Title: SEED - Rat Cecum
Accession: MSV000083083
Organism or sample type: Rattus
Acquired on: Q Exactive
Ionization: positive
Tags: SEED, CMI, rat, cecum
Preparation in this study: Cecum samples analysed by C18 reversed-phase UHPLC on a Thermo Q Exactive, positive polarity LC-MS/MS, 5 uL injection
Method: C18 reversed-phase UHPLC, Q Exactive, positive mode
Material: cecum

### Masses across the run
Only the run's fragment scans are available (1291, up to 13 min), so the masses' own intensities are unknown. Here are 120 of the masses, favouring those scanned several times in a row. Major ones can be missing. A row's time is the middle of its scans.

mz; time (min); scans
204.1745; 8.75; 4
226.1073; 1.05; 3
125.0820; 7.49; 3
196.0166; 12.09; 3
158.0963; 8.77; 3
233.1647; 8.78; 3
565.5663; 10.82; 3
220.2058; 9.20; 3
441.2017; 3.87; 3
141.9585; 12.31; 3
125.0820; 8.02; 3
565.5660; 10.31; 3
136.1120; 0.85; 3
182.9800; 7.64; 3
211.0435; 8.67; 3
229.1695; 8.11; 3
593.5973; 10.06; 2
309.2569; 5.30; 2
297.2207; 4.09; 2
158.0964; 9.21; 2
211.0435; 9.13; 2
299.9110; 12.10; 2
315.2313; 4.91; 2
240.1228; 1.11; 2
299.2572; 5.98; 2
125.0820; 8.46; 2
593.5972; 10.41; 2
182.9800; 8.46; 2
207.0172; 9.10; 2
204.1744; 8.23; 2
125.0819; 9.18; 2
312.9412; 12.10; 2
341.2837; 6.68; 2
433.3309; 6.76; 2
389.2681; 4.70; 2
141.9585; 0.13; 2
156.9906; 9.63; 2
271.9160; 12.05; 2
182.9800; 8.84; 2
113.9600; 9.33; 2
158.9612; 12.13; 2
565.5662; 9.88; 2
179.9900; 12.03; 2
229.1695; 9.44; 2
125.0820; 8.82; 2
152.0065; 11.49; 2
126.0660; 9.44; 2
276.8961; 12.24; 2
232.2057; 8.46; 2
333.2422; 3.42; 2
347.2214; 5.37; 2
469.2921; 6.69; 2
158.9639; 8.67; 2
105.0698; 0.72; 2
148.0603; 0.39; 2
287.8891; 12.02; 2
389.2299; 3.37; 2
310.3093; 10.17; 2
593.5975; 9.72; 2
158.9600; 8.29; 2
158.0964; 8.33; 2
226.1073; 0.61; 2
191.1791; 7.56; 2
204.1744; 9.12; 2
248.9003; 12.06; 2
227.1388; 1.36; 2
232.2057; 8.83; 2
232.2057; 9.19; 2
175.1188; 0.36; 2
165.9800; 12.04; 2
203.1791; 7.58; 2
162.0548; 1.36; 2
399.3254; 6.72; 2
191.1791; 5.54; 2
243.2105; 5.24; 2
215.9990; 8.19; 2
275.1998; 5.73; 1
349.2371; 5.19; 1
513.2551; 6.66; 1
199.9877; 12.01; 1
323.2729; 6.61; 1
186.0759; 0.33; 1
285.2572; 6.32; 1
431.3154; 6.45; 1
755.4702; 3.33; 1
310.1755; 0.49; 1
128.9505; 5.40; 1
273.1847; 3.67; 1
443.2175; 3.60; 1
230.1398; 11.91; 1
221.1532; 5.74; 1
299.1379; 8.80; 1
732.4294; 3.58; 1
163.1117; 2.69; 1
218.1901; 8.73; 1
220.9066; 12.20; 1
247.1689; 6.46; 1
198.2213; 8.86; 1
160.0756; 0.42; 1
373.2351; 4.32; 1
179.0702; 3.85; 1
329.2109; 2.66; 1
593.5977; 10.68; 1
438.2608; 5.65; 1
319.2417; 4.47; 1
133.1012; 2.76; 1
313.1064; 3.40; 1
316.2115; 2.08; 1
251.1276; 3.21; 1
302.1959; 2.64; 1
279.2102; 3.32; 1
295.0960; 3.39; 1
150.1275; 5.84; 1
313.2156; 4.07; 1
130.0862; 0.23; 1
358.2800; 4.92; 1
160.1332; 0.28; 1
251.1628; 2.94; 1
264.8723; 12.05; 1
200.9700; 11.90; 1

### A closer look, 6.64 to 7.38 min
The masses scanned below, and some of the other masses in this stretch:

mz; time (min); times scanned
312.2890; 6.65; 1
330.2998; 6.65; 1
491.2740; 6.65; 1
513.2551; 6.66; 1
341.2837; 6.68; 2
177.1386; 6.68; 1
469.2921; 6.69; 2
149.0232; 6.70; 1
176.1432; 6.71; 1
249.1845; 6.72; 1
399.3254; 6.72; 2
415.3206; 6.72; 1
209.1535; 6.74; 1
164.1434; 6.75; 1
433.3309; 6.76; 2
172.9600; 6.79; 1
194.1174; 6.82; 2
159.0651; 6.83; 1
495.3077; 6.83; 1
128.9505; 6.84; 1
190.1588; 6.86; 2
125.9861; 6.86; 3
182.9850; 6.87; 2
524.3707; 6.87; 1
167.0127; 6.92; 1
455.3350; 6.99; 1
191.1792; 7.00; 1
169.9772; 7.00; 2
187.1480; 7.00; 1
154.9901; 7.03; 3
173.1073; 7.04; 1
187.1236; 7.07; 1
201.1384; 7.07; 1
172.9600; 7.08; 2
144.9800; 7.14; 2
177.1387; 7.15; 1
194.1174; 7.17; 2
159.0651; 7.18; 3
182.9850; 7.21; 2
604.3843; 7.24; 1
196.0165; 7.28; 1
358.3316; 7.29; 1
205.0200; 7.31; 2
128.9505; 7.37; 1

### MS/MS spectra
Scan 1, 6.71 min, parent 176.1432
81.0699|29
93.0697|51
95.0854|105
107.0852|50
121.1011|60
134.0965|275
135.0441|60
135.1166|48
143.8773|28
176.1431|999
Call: The ion is C12H18N+. Estimated probability 0.99.
Peaks: 81.0699 C6H9+ (C6H9N lost); 93.0697 C7H9+ (C5H9N lost); 95.0854 C7H11+ (C5H7N lost); 107.0852 C8H11+ (C4H7N lost); 121.1011 C9H13+ (C3H5N lost); 134.0965 C9H12N+ (C3H6 lost); 135.1166 C10H15+ (C2H3N lost); 176.1431 precursor

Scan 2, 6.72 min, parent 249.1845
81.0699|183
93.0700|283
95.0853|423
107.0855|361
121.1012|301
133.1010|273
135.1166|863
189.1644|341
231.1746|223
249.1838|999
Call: The ion is C16H25O2+. Estimated probability 1.00.
Peaks: 81.0699 C6H9+; 93.0700 C7H9+; 95.0853 C7H11+; 107.0855 C8H11+; 121.1012 C9H13+; 133.1010 C10H13+; 135.1166 C10H15+; 189.1644 C14H21+ (C2H4O2 lost); 231.1746 C16H23O+ (H2O lost); 249.1838 precursor

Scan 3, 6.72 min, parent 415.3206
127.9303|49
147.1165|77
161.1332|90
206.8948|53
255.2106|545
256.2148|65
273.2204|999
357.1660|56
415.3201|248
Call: Likely formula C27H42O3 ([M+H]+, ion C27H43O3+). Estimated probability 0.77.
Candidates for C27H42O3 [M+H]+, with the chance of each: CC1COC23OC4CC5C6CCC7CC(O)CCC7(C)C6CCC5(C)C4C2(C)C3C1 (0.08); CC1C=CC2(OC1)OC1CC3C4CCC5CC(O)CCC5(C)C4CCC3(C)C1C2C (in silico) (0.07); none of these (0.85)
Peaks: 147.1165 C11H15+; 161.1332 C12H17+; 255.2106 C19H27+; 273.2204 C19H29O+; 415.3201 precursor

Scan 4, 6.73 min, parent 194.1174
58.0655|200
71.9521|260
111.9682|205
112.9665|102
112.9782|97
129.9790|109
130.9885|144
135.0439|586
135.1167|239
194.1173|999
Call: Likely formula C11H16NO2 ([M]+, ion C11H16NO2+).

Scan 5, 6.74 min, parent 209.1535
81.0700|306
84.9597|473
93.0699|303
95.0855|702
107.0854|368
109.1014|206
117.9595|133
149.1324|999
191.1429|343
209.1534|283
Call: The ion is C13H21O2+. Estimated probability 1.00.
Peaks: 81.0700 C6H9+; 93.0699 C7H9+; 95.0855 C7H11+; 107.0854 C8H11+; 109.1014 C8H13+; 149.1324 C11H17+ (C2H4O2 lost); 191.1429 C13H19O+ (H2O lost); 209.1534 precursor

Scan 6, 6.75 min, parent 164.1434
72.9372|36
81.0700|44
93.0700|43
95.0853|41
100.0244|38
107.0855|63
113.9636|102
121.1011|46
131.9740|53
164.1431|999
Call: Likely inorganic or metal-containing ion. A better scan would help confirm this. Estimated probability 0.78.

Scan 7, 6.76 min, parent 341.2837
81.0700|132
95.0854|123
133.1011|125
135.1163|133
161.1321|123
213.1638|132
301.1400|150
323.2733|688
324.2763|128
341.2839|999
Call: The ion is C24H37O+. Estimated probability 1.00. Class: Steroids and steroid derivatives.
Peaks: 81.0700 C6H9+; 95.0854 C7H11+; 133.1011 C10H13+; 135.1163 C10H15+; 161.1321 C12H17+; 213.1638 C16H21+; 323.2733 C24H35+ (H2O lost); 341.2839 precursor

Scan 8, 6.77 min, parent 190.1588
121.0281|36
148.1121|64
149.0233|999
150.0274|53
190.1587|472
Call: The ion is C13H20N+. A better scan would help confirm this. Much of the strong signal is not assigned to this ion.

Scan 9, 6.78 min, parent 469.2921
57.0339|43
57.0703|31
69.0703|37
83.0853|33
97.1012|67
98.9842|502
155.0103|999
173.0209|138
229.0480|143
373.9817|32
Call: [M+H]+ of LPG O-16:1, C22H45O8P. Estimated probability 0.92.
Peaks: 57.0339 C3H5O+; 97.1012 C7H13+; 98.9842 H4O4P+; 155.0103 C3H8O5P+; 173.0209 C3H10O6P+; 229.0480 C6H14O7P+

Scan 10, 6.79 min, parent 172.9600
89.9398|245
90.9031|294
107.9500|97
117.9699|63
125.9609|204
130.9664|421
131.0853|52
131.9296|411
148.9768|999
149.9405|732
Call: Likely inorganic or metal-containing ion. Estimated probability 0.80.

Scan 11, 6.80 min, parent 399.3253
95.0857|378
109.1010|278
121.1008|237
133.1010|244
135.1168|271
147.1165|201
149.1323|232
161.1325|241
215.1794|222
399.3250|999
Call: Likely formula C27H46O4 ([M+H-2H2O]+, ion C27H43O2+). Estimated probability 0.72. Class: Steroids and steroid derivatives.
Candidates, with the chance of each: 3beta,7beta-Dihydroxy-5beta-cholestan-26-oic acid, CC(CCCC(C)C1CCC2C3C(O)CC4CC(O)CCC4(C)C3CCC12C)C(=O)O as [M+H-2H2O]+ (0.21); 3-hydroxy-5-cholestenoic acid, CC(CCCC(C)C1CCC2C3CC=C4CC(O)CCC4(C)C3CCC12C)C(=O)O as [M+H-H2O]+ (0.20); none of these (0.59)
Peaks: 95.0857 C7H11+; 109.1010 C8H13+; 121.1008 C9H13+; 133.1010 C10H13+; 135.1168 C10H15+; 147.1165 C11H15+; 149.1323 C11H17+; 161.1325 C12H17+; 215.1794 C16H23+; 399.3250 precursor

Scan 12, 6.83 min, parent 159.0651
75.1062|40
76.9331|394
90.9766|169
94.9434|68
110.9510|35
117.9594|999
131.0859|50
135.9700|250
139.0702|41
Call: Likely inorganic or metal-containing ion. Estimated probability 0.80.

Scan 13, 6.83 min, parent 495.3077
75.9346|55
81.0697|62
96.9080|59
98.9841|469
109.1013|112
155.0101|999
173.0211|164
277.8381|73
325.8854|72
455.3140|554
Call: Tentatively the lipid LPG O-18:2 (C24H47O8P, [M+H]+). Estimated probability 0.52.
Peaks: 81.0697 C6H9+; 98.9841 H4O4P+; 109.1013 C8H13+; 155.0101 C3H8O5P+; 173.0211 C3H10O6P+

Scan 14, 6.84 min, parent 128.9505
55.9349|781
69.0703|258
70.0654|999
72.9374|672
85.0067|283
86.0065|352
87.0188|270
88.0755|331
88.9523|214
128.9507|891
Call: Probably not a sample metabolite as such: iron adduct ion, FeC2H3NO2+. Estimated probability 0.97.

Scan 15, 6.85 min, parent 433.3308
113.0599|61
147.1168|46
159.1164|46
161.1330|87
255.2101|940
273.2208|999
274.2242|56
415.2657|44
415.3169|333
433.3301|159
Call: [M+H]+ of C27H44O4; a weak lead is Barbourgenin, CC1C2C(CC3C4CCC5CC(O)CCC5(C)C4CCC32C)OC12CCC(CO)CO2 or something close to it. Estimated probability 0.51.
Candidates for C27H44O4 [M+H]+, with the chance of each: Barbourgenin, CC1C2C(CC3C4CCC5CC(O)CCC5(C)C4CCC32C)OC12CCC(CO)CO2 (0.05); CC1C2C(CC3C4CCC5CC(O)CCC5(C)C4CCC32C)OC12CCC(C)(O)CO2 (0.05); CC1COC2(OC3CC4C5CCC6CC(O)CCC6(C)C5CCC4(C)C3C2C)C(O)C1 (0.04); CC1COC(C2(O)OC3CC4C5CCC6CC(O)CCC6(C)C5CCC4(C)C3C2C)C1 (0.03); none of these (0.83)
Peaks: 113.0599 C6H9O2+; 147.1168 C11H15+; 159.1164 C12H15+; 161.1330 C12H17+; 255.2101 C19H27+; 273.2208 C19H29O+; 433.3301 precursor

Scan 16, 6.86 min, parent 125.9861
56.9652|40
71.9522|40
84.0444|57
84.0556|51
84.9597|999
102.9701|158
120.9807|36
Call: Probably not a sample metabolite as such: calcium adduct ion, CaC3H4NO2+. Estimated probability 0.65.

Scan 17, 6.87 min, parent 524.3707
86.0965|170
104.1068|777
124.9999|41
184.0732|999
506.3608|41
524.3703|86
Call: [M+H]+ of LPC 18:0, C26H54NO7P (rule-based lipid annotation).
Peaks: 86.0965 C5H12N+; 104.1068 C5H14NO+; 124.9999 C2H6O4P+; 184.0732 C5H15NO4P+; 506.3608 C26H53NO6P+ (H2O lost); 524.3703 precursor

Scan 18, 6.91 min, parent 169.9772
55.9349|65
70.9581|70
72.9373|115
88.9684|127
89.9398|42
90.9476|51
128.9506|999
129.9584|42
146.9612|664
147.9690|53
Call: Likely inorganic or metal-containing ion. Estimated probability 0.80.

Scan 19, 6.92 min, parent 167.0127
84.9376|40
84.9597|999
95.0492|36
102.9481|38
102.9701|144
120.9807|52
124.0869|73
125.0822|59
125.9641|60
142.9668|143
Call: Likely inorganic or metal-containing ion. Estimated probability 0.80.

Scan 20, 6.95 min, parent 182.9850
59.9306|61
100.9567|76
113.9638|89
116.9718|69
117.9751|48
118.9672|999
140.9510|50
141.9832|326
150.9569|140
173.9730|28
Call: Likely inorganic or metal-containing ion. Estimated probability 0.80.

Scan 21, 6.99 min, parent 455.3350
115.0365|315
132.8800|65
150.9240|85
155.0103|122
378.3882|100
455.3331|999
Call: The ion is C24H48NaO6+. A better scan would help confirm this.

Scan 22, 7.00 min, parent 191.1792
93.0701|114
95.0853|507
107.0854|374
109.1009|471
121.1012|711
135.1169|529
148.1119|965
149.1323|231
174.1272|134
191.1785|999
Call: The ion is C14H23+. Estimated probability 1.00.
Peaks: 93.0701 C7H9+ (C7H14 lost); 95.0853 C7H11+ (C7H12 lost); 107.0854 C8H11+ (C6H12 lost); 109.1009 C8H13+ (C6H10 lost); 121.1012 C9H13+ (C5H10 lost); 135.1169 C10H15+ (C4H8 lost); 149.1323 C11H17+ (C3H6 lost); 191.1785 precursor

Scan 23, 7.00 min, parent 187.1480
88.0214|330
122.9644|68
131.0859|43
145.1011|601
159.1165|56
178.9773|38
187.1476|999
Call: The ion is C14H19+. Estimated probability 1.00.
Peaks: 131.0859 C10H11+ (C4H8 lost); 145.1011 C11H13+ (C3H6 lost); 159.1165 C12H15+ (C2H4 lost); 187.1476 precursor

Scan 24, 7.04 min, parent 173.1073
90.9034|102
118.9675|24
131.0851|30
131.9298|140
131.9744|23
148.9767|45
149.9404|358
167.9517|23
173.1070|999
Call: Likely inorganic or metal-containing ion. A better scan would help confirm this. Estimated probability 0.78.

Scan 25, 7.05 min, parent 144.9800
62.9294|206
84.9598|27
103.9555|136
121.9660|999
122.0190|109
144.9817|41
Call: Likely inorganic or metal-containing ion. A better scan would help confirm this. Estimated probability 0.78.

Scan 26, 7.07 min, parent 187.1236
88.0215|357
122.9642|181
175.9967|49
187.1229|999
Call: Ion formula probably C12H15N2+. A better scan would help confirm this.

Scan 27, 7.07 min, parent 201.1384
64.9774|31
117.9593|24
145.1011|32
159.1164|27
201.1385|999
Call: Ion formula probably C13H17N2+. Estimated probability 0.61.
Peaks: 145.1011 C11H13+ (C2H4N2 lost); 159.1164 C12H15+ (CH2N2 lost); 201.1385 precursor

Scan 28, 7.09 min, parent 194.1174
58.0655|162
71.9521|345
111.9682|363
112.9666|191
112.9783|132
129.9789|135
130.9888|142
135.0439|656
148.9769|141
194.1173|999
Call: Likely formula C11H16NO2 ([M]+, ion C11H16NO2+).

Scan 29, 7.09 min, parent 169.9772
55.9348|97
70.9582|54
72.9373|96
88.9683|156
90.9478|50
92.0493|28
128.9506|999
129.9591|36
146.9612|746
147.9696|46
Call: Likely inorganic or metal-containing ion. Estimated probability 0.80.

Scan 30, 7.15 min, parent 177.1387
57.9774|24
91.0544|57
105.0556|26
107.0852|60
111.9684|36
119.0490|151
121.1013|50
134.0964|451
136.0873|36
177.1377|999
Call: The ion is C11H17N2+. Estimated probability 1.00.
Candidates for C11H16N2 [M+H]+, with the chance of each: 1-methyl-3-phenylpiperazine, CN1CCNC(c2ccccc2)C1 (0.15); 1-(3-Methylphenyl)piperazine, Cc1cccc(N2CCNCC2)c1 (0.10); 1-(4-methylphenyl)piperazine, Cc1ccc(N2CCNCC2)cc1 (0.03); none of these (0.72)
Peaks: 91.0544 C7H7+ (C4H10N2 lost); 107.0852 C8H11+ (C3H6N2 lost); 121.1013 C9H13+ (C2H4N2 lost); 134.0964 C9H12N+ (C2H5N lost); 177.1377 precursor

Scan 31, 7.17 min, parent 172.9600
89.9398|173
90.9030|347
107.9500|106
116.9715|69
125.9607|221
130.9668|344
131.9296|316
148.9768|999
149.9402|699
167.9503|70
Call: Likely inorganic or metal-containing ion. Estimated probability 0.80.

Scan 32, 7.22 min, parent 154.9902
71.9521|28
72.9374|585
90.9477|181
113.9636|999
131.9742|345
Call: Likely inorganic or metal-containing ion. Estimated probability 0.80.

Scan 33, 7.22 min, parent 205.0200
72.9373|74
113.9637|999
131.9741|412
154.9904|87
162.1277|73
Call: Likely inorganic or metal-containing ion. Estimated probability 0.80.

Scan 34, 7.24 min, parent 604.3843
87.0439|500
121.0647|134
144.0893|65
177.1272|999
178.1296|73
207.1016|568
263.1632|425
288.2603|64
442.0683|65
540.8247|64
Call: Likely Cc1cc(CCC(=O)OCCOCCOCCOC(=O)CCc2cc(C)c(O)c(C(C)(C)C)c2)cc(C(C)(C)C)c1O (C34H50O8, [M+NH4]+). Estimated probability 0.83. Class: Benzene and substituted derivatives.
Candidates for C34H50O8 [M+NH4]+, with the chance of each: Cc1cc(CCC(=O)OCCOCCOCCOC(=O)CCc2cc(C)c(O)c(C(C)(C)C)c2)cc(C(C)(C)C)c1O (0.83); none of these (0.17)
Peaks: 87.0439 C4H7O2+; 121.0647 C8H9O+; 177.1272 C12H17O+ (*Cc1cc(C)c(O)c(C(C)(C)C)c1); 207.1016 C12H15O3+; 263.1632 C16H23O3+ (*CCOC(=O)CCc1cc(C)c(O)c(C(C)(C)C)c1)

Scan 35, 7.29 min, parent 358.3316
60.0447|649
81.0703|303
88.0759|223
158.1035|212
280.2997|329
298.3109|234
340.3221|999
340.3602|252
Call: Tentatively the lipid Cer 21:0;O2 (C21H43NO3, [M+H]+). Estimated probability 0.59.
Peaks: 60.0447 C2H6NO+; 81.0703 C6H9+; 88.0759 C4H10NO+; 280.2997 C19H38N+ (C2H6O3 lost); 298.3109 C19H40NO+ (C2H4O2 lost); 340.3221 C21H42NO2+ (H2O lost)

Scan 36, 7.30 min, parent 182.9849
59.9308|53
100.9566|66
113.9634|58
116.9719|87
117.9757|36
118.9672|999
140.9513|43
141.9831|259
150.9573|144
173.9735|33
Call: Likely inorganic or metal-containing ion. Estimated probability 0.80.

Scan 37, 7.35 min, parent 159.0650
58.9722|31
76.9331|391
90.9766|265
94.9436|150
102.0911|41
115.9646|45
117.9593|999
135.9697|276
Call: Likely inorganic or metal-containing ion. Estimated probability 0.80.

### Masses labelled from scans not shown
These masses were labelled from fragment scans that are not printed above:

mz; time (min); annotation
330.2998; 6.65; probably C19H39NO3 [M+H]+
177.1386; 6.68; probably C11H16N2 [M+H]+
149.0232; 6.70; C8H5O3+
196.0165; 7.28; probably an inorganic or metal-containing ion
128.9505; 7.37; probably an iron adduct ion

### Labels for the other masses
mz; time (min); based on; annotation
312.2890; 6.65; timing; probably [M+H-H2O]+ of the molecule that gives 330.2998 (C19H39NO3)
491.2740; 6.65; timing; probably [M+Na]+ of the molecule that gives 469.2921 (LPG O-16:1)
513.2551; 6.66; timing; probably [M+2Na-H]+ of the molecule that gives 469.2921 (LPG O-16:1)
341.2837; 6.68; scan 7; C24H37O+
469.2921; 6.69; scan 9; LPG O-16:1, C22H45O8P [M+H]+
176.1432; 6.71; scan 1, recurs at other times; C12H18N+ (perhaps background, or a peak's tail)
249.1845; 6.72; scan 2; C16H25O2+
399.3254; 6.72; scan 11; probably C27H46O4 [M+H-2H2O]+
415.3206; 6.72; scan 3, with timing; probably [M+H-H2O]+ of the molecule that gives 433.3309 (tentatively Barbourgenin or an isomer)
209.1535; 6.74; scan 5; C13H21O2+
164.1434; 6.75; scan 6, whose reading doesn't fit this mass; unassigned
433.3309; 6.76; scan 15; tentatively Barbourgenin or an isomer, C27H44O4 [M+H]+
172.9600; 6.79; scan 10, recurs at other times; probably an inorganic or metal-containing ion (perhaps background, or a peak's tail)
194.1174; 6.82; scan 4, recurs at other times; probably C11H16NO2 [M]+ (perhaps background, or a peak's tail)
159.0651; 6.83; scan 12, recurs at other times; probably an inorganic or metal-containing ion (perhaps background, or a peak's tail)
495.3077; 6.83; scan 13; tentatively LPG O-18:2, C24H47O8P [M+H]+
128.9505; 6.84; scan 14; probably an iron adduct ion
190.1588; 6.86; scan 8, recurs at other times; probably C13H20N+ (the spectrum may be mixed) (perhaps background, or a peak's tail)
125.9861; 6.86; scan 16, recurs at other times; probably a calcium adduct ion (perhaps background, or a peak's tail)
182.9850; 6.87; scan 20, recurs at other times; probably an inorganic or metal-containing ion (perhaps background, or a peak's tail)
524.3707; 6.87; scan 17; LPC 18:0, C26H54NO7P [M+H]+
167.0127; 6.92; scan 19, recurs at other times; probably an inorganic or metal-containing ion (perhaps background, or a peak's tail)
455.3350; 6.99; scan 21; probably C24H48NaO6+
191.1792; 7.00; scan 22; C14H23+
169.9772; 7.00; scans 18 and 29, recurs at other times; probably an inorganic or metal-containing ion (perhaps background, or a peak's tail)
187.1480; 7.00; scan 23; C14H19+
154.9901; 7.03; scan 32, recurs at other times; probably an inorganic or metal-containing ion (perhaps background, or a peak's tail)
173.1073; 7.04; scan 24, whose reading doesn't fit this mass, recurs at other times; unassigned (perhaps background, or a peak's tail)
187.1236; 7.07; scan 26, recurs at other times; tentatively C12H15N2+ (perhaps background, or a peak's tail)
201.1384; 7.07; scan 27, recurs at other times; tentatively C13H17N2+ (perhaps background, or a peak's tail)
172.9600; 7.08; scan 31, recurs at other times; probably an inorganic or metal-containing ion (perhaps background, or a peak's tail)
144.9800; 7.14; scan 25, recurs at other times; probably an inorganic or metal-containing ion (perhaps background, or a peak's tail)
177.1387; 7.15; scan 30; C11H17N2+
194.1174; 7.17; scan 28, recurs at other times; probably C11H16NO2 [M]+ (perhaps background, or a peak's tail)
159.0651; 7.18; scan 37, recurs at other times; probably an inorganic or metal-containing ion (perhaps background, or a peak's tail)
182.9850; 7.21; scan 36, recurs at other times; probably an inorganic or metal-containing ion (perhaps background, or a peak's tail)
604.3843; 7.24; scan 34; likely Cc1cc(CCC(=O)OCCOCCOCCOC(=O)CCc2cc(C)c(O)c(C(C)(C)C)c2)cc(C(C)(C)C)c1O, C34H50O8 [M+NH4]+, usually a lab contaminant
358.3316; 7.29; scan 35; tentatively Cer 21:0;O2, C21H43NO3 [M+H]+
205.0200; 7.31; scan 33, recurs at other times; probably an inorganic or metal-containing ion (perhaps background, or a peak's tail)

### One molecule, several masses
- At 6.65 min, 2 masses probably come from one molecule, C19H39NO3: 330.2998 [M+H]+ and 312.2890 [M+H-H2O]+.
- At 6.69 min, 3 masses probably come from one molecule, LPG O-16:1 (C22H45O8P): 469.2921 [M+H]+, 491.2740 [M+Na]+ and 513.2551 [M+2Na-H]+.
- At 6.76 min, 2 masses probably come from one molecule, tentatively Barbourgenin or an isomer (C27H44O4): 433.3309 [M+H]+ and 415.3206 [M+H-H2O]+.